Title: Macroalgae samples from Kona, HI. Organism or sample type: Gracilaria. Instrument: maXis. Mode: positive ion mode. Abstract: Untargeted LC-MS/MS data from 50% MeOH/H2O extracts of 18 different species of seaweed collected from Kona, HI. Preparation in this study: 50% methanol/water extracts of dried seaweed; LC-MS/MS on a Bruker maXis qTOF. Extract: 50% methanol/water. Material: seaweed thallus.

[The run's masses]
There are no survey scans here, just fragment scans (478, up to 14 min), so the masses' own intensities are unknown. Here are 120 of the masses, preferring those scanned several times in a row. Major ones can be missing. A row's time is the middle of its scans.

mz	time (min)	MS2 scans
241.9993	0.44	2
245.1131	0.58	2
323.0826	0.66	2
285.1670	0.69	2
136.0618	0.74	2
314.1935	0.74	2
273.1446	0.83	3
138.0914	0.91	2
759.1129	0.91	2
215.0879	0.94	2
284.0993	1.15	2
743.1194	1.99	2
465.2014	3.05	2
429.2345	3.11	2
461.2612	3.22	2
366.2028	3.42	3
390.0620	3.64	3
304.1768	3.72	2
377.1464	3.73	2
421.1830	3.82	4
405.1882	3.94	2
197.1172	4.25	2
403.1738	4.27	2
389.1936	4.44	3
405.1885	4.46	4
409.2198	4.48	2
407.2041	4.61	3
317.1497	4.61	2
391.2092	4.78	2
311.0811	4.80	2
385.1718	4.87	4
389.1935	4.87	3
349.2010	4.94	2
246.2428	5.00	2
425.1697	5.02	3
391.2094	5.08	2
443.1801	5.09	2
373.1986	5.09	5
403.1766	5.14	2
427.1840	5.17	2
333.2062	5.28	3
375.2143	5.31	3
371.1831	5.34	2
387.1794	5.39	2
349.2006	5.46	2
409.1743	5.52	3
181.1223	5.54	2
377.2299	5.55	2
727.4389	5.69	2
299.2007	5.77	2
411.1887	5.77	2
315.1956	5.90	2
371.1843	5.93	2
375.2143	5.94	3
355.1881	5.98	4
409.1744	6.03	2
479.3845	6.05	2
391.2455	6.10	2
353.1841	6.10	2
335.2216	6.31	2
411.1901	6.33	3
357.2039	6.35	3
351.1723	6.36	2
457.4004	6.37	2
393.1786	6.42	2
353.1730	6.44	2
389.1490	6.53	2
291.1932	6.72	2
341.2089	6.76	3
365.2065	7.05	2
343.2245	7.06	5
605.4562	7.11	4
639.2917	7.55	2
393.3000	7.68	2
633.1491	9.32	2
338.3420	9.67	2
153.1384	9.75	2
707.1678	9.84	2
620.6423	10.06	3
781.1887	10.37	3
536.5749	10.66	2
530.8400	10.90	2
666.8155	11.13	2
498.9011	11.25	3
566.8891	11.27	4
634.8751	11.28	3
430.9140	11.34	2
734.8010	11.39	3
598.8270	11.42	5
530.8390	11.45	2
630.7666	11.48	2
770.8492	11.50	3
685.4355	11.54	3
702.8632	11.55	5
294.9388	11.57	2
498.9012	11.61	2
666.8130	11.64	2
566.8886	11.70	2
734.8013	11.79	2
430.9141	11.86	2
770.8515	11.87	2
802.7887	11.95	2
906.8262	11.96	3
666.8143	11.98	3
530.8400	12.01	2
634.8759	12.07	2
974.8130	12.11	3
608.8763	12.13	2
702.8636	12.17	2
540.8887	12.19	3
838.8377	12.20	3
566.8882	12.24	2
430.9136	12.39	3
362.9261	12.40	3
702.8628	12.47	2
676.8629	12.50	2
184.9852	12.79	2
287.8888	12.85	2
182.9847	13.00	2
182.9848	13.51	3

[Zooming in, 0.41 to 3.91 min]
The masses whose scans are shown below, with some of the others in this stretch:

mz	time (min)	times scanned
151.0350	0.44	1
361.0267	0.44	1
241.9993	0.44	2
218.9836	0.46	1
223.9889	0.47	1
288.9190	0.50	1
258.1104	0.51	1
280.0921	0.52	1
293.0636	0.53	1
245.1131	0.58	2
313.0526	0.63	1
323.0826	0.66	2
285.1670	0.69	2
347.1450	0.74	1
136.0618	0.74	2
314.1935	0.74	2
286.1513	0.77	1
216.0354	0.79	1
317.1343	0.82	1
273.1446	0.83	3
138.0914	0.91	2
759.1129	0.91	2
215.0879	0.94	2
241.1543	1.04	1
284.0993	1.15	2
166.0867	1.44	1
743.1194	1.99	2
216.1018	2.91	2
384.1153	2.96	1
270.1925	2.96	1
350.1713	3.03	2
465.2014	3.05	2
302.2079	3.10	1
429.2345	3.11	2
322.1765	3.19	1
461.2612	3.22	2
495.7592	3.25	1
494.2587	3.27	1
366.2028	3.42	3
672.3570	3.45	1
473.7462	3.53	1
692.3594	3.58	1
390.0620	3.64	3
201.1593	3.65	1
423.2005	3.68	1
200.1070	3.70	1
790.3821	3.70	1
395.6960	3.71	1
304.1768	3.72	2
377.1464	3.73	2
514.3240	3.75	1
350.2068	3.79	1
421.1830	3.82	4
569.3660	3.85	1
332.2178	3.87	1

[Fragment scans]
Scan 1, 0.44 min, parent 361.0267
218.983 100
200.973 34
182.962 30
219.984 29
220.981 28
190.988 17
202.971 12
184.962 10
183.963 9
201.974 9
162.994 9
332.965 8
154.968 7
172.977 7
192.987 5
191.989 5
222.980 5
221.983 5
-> Likely inorganic or metal-containing ion. (p = 0.80)

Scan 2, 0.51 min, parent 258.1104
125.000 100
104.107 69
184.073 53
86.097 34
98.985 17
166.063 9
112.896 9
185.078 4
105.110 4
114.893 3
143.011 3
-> Level 2: Glycero-3-phosphocholine | C8H20NO6P | [M+H]+ | O=P([O-])(OCC[N+](C)(C)C)OCC(O)CO. (Lipids and lipid-like molecules / Glycerophospholipids)

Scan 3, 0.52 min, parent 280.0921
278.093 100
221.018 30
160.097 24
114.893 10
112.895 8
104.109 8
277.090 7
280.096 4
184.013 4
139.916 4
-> Appears at about the same time as scan 2, and the two masses fit one molecule, C8H20NO6P, as [M+H]+ there and [M+Na]+ here. So this ion is probably C8H20NNaO6P+.

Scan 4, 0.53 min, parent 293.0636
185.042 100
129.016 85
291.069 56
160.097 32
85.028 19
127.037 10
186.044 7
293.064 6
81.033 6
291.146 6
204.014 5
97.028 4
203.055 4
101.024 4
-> Best ion formula, uncertain: C12H14NaO7+. (p = 0.74).
Ranked candidates for C12H14O7 [M+Na]+: O=C(O)c1ccc(OC2OC(CO)C(O)C2O)cc1: 13%; something else: 87%

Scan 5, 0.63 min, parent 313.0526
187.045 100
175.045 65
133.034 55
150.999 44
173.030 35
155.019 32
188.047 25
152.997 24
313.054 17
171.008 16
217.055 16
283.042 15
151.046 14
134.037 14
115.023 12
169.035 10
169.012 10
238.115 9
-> Precursor loses CH2O to 283.042, C6H10O5 to 150.999.

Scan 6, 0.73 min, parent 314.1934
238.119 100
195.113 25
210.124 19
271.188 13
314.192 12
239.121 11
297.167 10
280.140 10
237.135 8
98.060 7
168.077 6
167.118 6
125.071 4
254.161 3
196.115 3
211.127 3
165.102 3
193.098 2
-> Precursor loses NH3 to 297.167, HNCO to 271.188. Best ion formula, uncertain: C12H24N7O3+. (p = 0.69).
Ranked candidates for C12H23N7O3 [M+H]+: NC(=O)NCCCC1NC(=O)C(CCCN=C(N)N)NC1=O (in silico): 18%; something else: 82%

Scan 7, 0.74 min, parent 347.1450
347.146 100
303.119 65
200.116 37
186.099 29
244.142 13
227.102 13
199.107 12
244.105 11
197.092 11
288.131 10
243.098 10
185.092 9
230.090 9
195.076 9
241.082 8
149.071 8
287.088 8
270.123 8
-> Precursor loses C6H10O5 to 185.092. Likely Porphyra-334, COC1=C(NC(C(=O)O)C(C)O)CC(O)(CO)CC1=NCC(=O)O (C14H22N2O8, [M+H]+). (p = 0.79). Likely class: Carboxylic acids and derivatives.
Ranked candidates for C14H22N2O8 [M+H]+: Porphyra-334, COC1=C(NC(C(=O)O)C(C)O)CC(O)(CO)CC1=NCC(=O)O: 79%; something else: 21%

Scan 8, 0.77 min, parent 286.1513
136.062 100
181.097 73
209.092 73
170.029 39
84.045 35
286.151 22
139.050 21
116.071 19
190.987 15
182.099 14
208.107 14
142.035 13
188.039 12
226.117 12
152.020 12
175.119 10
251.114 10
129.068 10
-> Precursor loses H2O + NH3 to 251.114. Best ion formula, uncertain: C11H20N5O4+. (p = 0.64). Likely class: Carboxylic acids and derivatives.
Ranked candidates for C11H19N5O4 [M+H]+: NC(N)=NCCCC(NC(=O)C1CCC(=O)N1)C(=O)O: 39%; NC(N)=NCCCC(NC(=O)C1CC(=O)CN1)C(=O)O (in silico): 3%; something else: 58%

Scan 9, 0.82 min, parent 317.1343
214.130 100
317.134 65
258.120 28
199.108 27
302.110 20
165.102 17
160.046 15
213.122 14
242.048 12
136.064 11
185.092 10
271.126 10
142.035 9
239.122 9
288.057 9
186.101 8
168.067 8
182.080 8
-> C13H21N2O7+; most likely C13H20N2O7 as [M+H]+. No structure assigned.

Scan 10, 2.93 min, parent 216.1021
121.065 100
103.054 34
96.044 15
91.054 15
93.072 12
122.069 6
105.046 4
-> C13H14NO2+; most likely C13H13NO2 as [M+H]+. No structure assigned. (p = 0.71)

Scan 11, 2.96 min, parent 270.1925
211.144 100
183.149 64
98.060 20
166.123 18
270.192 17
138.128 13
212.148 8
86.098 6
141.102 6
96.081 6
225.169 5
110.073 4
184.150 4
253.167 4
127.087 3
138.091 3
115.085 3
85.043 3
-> C12H24N5O2+; most likely C12H23N5O2 as [M+H]+. No structure assigned. (p = 0.97). Likely class: Carboxylic acids and derivatives.
Ranked candidates for C12H23N5O2 [M+H]+: cyclo(L-Leu-Arg), CC(C)CC1NC(=O)C(CCCNC(=N)N)NC1=O: 44%; CCC(C)C1NC(=O)C(CCCNC(=N)N)NC1=O (in silico): 7%; something else: 49%

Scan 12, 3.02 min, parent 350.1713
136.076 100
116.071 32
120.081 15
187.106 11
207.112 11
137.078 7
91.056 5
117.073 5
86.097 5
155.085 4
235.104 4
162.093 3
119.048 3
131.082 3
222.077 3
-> [M+H]+ of C17H23N3O5; a weak lead is Ala-Tyr-Pro, CC(N)C(=O)NC(Cc1ccc(O)cc1)C(=O)N1CCCC1C(=O)O or something close to it. (p = 0.52). Likely class: Carboxylic acids and derivatives.
Ranked candidates for C17H23N3O5 [M+H]+: Ala-Tyr-Pro, CC(N)C(=O)NC(Cc1ccc(O)cc1)C(=O)N1CCCC1C(=O)O: 27%; Tyr-Ala-Pro, CC(NC(=O)C(N)Cc1ccc(O)cc1)C(=O)N1CCCC1C(=O)O: 14%; something else: 59%

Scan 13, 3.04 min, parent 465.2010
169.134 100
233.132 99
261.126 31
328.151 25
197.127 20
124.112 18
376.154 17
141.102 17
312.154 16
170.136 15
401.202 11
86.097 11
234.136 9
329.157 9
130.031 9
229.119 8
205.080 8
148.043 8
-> C18H33N4O8S+; most likely C18H32N4O8S as [M+H]+. No structure assigned. (p = 0.96) Likely class: Polypeptides.

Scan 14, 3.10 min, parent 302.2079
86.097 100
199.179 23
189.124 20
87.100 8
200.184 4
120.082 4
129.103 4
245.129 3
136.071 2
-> C14H28N3O4+; most likely C14H27N3O4 as [M+H]+. No structure assigned. (p = 0.94)

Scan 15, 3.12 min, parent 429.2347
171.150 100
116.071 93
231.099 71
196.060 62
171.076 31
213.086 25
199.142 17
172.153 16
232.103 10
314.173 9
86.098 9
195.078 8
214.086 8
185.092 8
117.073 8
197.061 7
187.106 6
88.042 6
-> C19H33N4O7+; most likely C19H32N4O7 as [M+H]+. No structure assigned. (p = 1.00).
Ranked candidates for C19H32N4O7 [M+H]+: CC(C)C(N)C(=O)NC(C(=O)NC(CC(=O)O)C(=O)N1CCCC1C(=O)O)C(C)C (in silico): 17%; something else: 83%

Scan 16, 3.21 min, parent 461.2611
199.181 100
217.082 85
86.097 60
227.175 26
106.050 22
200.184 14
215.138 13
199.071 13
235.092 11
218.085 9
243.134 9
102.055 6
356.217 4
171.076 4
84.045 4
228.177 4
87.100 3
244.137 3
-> C20H37N4O8+; most likely C20H36N4O8 as [M+H]+. No structure assigned. (p = 1.00) Likely class: Polypeptides.

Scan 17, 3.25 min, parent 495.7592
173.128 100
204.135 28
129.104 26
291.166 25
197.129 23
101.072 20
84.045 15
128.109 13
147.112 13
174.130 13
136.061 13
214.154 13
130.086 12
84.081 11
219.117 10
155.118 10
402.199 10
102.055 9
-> Small ions: 155.118 C8H15N2O+, 102.055 C4H8NO2+, 101.072 C4H9N2O+, 84.081 C5H10N+.

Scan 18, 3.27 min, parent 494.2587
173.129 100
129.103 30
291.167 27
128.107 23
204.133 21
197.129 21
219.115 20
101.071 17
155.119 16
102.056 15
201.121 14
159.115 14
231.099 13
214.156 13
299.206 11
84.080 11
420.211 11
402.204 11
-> Small ions: 173.129 C8H17N2O2+, 129.103 C6H13N2O+, 128.107 C7H14NO+, 101.071 C4H9N2O+.

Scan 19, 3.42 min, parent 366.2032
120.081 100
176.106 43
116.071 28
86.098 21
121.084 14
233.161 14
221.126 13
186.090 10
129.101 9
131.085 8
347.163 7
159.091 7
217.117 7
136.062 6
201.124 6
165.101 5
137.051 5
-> C18H28N3O5+; most likely C18H27N3O5 as [M+H]+. No structure assigned. (p = 0.91). Likely class: Polypeptides. A better scan would help confirm this.
Ranked candidates for C18H27N3O5 [M+H]+: Phe-Ile-Ser, CCC(C)C(NC(=O)C(N)Cc1ccccc1)C(=O)NC(CO)C(=O)O: 16%; Phe-Leu-Ser, CC(C)CC(NC(=O)C(N)Cc1ccccc1)C(=O)NC(CO)C(=O)O: 15%; Leu-Phe-Ser, CC(C)CC(N)C(=O)NC(Cc1ccccc1)C(=O)NC(CO)C(=O)O: 3%; something else: 66%

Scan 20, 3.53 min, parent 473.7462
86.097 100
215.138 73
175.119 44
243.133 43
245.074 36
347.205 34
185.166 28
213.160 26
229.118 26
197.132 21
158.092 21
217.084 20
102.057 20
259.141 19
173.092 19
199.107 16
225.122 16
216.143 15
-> Small ions: 173.092 C7H13N2O3+, 158.092 C6H12N3O2+, 86.097 C5H12N+.

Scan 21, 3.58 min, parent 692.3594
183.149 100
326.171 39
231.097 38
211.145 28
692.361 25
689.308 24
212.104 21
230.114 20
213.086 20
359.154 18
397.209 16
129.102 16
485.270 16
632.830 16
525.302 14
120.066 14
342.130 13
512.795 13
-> Small ions: 120.066 C4H10NO3+.

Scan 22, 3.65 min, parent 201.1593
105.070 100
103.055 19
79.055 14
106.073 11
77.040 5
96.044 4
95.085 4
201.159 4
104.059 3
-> No annotation.

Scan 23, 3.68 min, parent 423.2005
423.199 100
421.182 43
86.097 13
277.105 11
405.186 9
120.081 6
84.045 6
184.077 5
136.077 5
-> Small ions: 120.081 C8H10N+, 86.097 C5H12N+, 84.045 C4H6NO+.

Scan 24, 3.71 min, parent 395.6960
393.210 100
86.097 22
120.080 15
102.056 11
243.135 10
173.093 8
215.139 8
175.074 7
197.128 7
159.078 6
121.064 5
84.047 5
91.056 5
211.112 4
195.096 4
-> Small ions: 102.056 C4H8NO2+, 86.097 C5H12N+.

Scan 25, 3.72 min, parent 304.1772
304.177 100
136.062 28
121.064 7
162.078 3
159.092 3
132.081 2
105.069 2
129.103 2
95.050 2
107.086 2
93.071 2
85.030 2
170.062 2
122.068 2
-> Small ions: 162.078 C7H8N5+, 159.092 C10H11N2+, 136.062 C5H6N5+, 132.081 C9H10N+, 95.050 C6H7O+.

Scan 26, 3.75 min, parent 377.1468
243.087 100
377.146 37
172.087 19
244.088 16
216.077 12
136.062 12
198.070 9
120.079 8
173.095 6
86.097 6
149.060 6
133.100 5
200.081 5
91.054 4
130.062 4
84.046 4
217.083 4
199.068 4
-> Tentative: Riboflavin (C17H20N4O6, [M+H]+), Cc1cc2nc3c(=O)[nH]c(=O)nc-3n(CC(O)C(O)C(O)CO)c2cc1C, or a close isomer. Belongs to Pteridines and derivatives.

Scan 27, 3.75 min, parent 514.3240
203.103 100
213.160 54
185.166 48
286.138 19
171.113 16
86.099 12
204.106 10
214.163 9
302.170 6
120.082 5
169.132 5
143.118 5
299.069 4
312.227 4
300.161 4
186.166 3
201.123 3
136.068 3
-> C24H44N5O7+; most likely C24H43N5O7 as [M+H]+. No structure assigned. (p = 0.71)

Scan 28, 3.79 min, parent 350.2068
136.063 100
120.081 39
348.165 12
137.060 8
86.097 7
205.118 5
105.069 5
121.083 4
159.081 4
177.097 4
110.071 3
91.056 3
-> C18H28N3O4+; most likely C18H27N3O4 as [M+H]+. No structure assigned. A better scan would help confirm this. (p = 0.83).
Ranked candidates for C18H27N3O4 [M+H]+: Phe-Leu-Ala, CC(C)CC(NC(=O)C(N)Cc1ccccc1)C(=O)NC(C)C(=O)O: 11%; Phe-Ala-Ile, CCC(C)C(NC(=O)C(C)NC(=O)C(N)Cc1ccccc1)C(=O)O: 6%; Phe-Ile-Ala, CCC(C)C(NC(=O)C(N)Cc1ccccc1)C(=O)NC(C)C(=O)O: 5%; something else: 78%

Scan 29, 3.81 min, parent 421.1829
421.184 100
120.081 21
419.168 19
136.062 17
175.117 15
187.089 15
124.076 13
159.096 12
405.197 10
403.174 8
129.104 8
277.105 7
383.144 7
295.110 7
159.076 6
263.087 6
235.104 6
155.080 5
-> Precursor loses H2O to 403.174. Small ions: 159.076 C6H11N2O3+, 120.081 C8H10N+.

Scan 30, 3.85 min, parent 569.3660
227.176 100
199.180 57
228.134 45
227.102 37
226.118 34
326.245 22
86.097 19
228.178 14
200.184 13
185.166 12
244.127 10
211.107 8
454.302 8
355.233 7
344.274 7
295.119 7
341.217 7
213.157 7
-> Best ion formula, uncertain: C27H49N6O7+. (p = 0.80).
Ranked candidates for C27H48N6O7 [M+H]+: CCC(C)C(NC(=O)C(N)CC(C)C)C(=O)NC(C(=O)NC(CCC(N)=O)C(=O)N1CCCC1C(=O)O)C(C)C (in silico): 6%; CCC(C)C(NC(=O)C(N)C(C)C)C(=O)NC(CC(C)C)C(=O)N1CCCC1C(=O)NC(C)C(=O)NCC(=O)O: 5%; CC(C)CC(N)C(=O)NC(CC(C)C)C(=O)NC(CCC(N)=O)C(=O)NC(C(=O)N1CCCC1C(=O)O)C(C)C (in silico): 4%; something else: 85%

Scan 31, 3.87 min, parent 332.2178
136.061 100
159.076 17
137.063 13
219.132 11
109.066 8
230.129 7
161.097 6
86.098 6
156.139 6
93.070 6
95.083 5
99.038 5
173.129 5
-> Best ion formula, uncertain: C15H30N3O5+. (p = 0.70).
Ranked candidates for C15H29N3O5 [M+H]+: Marimastat, CNC(=O)C(NC(=O)C(CC(C)C)C(O)C(=O)NO)C(C)(C)C: 33%; Ile-Leu-Ser, CCC(C)C(N)C(=O)NC(CC(C)C)C(=O)NC(CO)C(=O)O: 5%; Ser-Leu-Leu, CC(C)CC(NC(=O)C(CC(C)C)NC(=O)C(N)CO)C(=O)O: 4%; Leu-Leu-Ser, CC(C)CC(N)C(=O)NC(CC(C)C)C(=O)NC(CO)C(=O)O: 4%; Ile-Ile-Ser, CCC(C)C(N)C(=O)NC(C(=O)NC(CO)C(=O)O)C(C)CC: 3%; something else: 51%

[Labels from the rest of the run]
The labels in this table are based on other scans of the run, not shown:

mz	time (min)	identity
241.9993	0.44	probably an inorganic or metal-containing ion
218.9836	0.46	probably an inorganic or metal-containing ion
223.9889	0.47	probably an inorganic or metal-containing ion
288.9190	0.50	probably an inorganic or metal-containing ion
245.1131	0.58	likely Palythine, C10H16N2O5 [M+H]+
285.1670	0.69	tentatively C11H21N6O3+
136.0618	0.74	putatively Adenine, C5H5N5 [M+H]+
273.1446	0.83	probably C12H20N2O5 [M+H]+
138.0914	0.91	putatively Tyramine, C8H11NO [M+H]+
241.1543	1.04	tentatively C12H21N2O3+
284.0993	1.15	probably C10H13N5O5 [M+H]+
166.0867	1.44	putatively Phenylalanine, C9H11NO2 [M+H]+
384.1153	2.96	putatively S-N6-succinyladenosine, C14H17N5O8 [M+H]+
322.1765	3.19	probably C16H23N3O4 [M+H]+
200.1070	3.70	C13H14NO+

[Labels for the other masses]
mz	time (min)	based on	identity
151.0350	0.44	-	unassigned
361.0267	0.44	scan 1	probably an inorganic or metal-containing ion
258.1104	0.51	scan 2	putatively Glycero-3-phosphocholine, C8H20NO6P [M+H]+
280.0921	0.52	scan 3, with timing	probably [M+Na]+ of the molecule that gives 258.1104 (putatively Glycero-3-phosphocholine)
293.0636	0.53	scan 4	tentatively C12H14NaO7+
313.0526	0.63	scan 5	unassigned
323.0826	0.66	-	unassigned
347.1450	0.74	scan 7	likely Porphyra-334, C14H22N2O8 [M+H]+
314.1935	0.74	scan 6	tentatively C12H24N7O3+
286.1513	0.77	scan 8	tentatively C11H20N5O4+
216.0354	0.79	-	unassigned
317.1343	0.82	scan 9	probably C13H20N2O7 [M+H]+
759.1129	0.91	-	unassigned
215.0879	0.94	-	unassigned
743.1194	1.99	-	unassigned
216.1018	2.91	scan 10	probably C13H13NO2 [M+H]+
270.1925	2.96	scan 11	probably C12H23N5O2 [M+H]+
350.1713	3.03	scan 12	tentatively Ala-Tyr-Pro or an isomer, C17H23N3O5 [M+H]+
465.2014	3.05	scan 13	probably C18H32N4O8S [M+H]+
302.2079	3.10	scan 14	probably C14H27N3O4 [M+H]+
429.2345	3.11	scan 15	probably C19H32N4O7 [M+H]+
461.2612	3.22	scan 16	probably C20H36N4O8 [M+H]+
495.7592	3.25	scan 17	unassigned
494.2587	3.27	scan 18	unassigned
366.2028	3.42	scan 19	probably C18H27N3O5 [M+H]+
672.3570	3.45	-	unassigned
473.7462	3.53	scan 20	unassigned
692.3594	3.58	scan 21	unassigned
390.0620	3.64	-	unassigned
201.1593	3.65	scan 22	unassigned
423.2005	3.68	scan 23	unassigned
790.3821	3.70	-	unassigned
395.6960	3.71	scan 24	unassigned
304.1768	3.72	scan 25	unassigned
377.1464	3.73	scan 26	tentatively Riboflavin or an isomer, C17H20N4O6 [M+H]+
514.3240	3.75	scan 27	probably C24H43N5O7 [M+H]+
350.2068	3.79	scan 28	probably C18H27N3O4 [M+H]+
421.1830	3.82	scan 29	unassigned
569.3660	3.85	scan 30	tentatively C27H49N6O7+
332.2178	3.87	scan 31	tentatively C15H30N3O5+

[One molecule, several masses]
- At 0.51 min, 2 masses probably come from one molecule, putatively Glycero-3-phosphocholine (C8H20NO6P): 258.1104 [M+H]+ and 280.0921 [M+Na]+.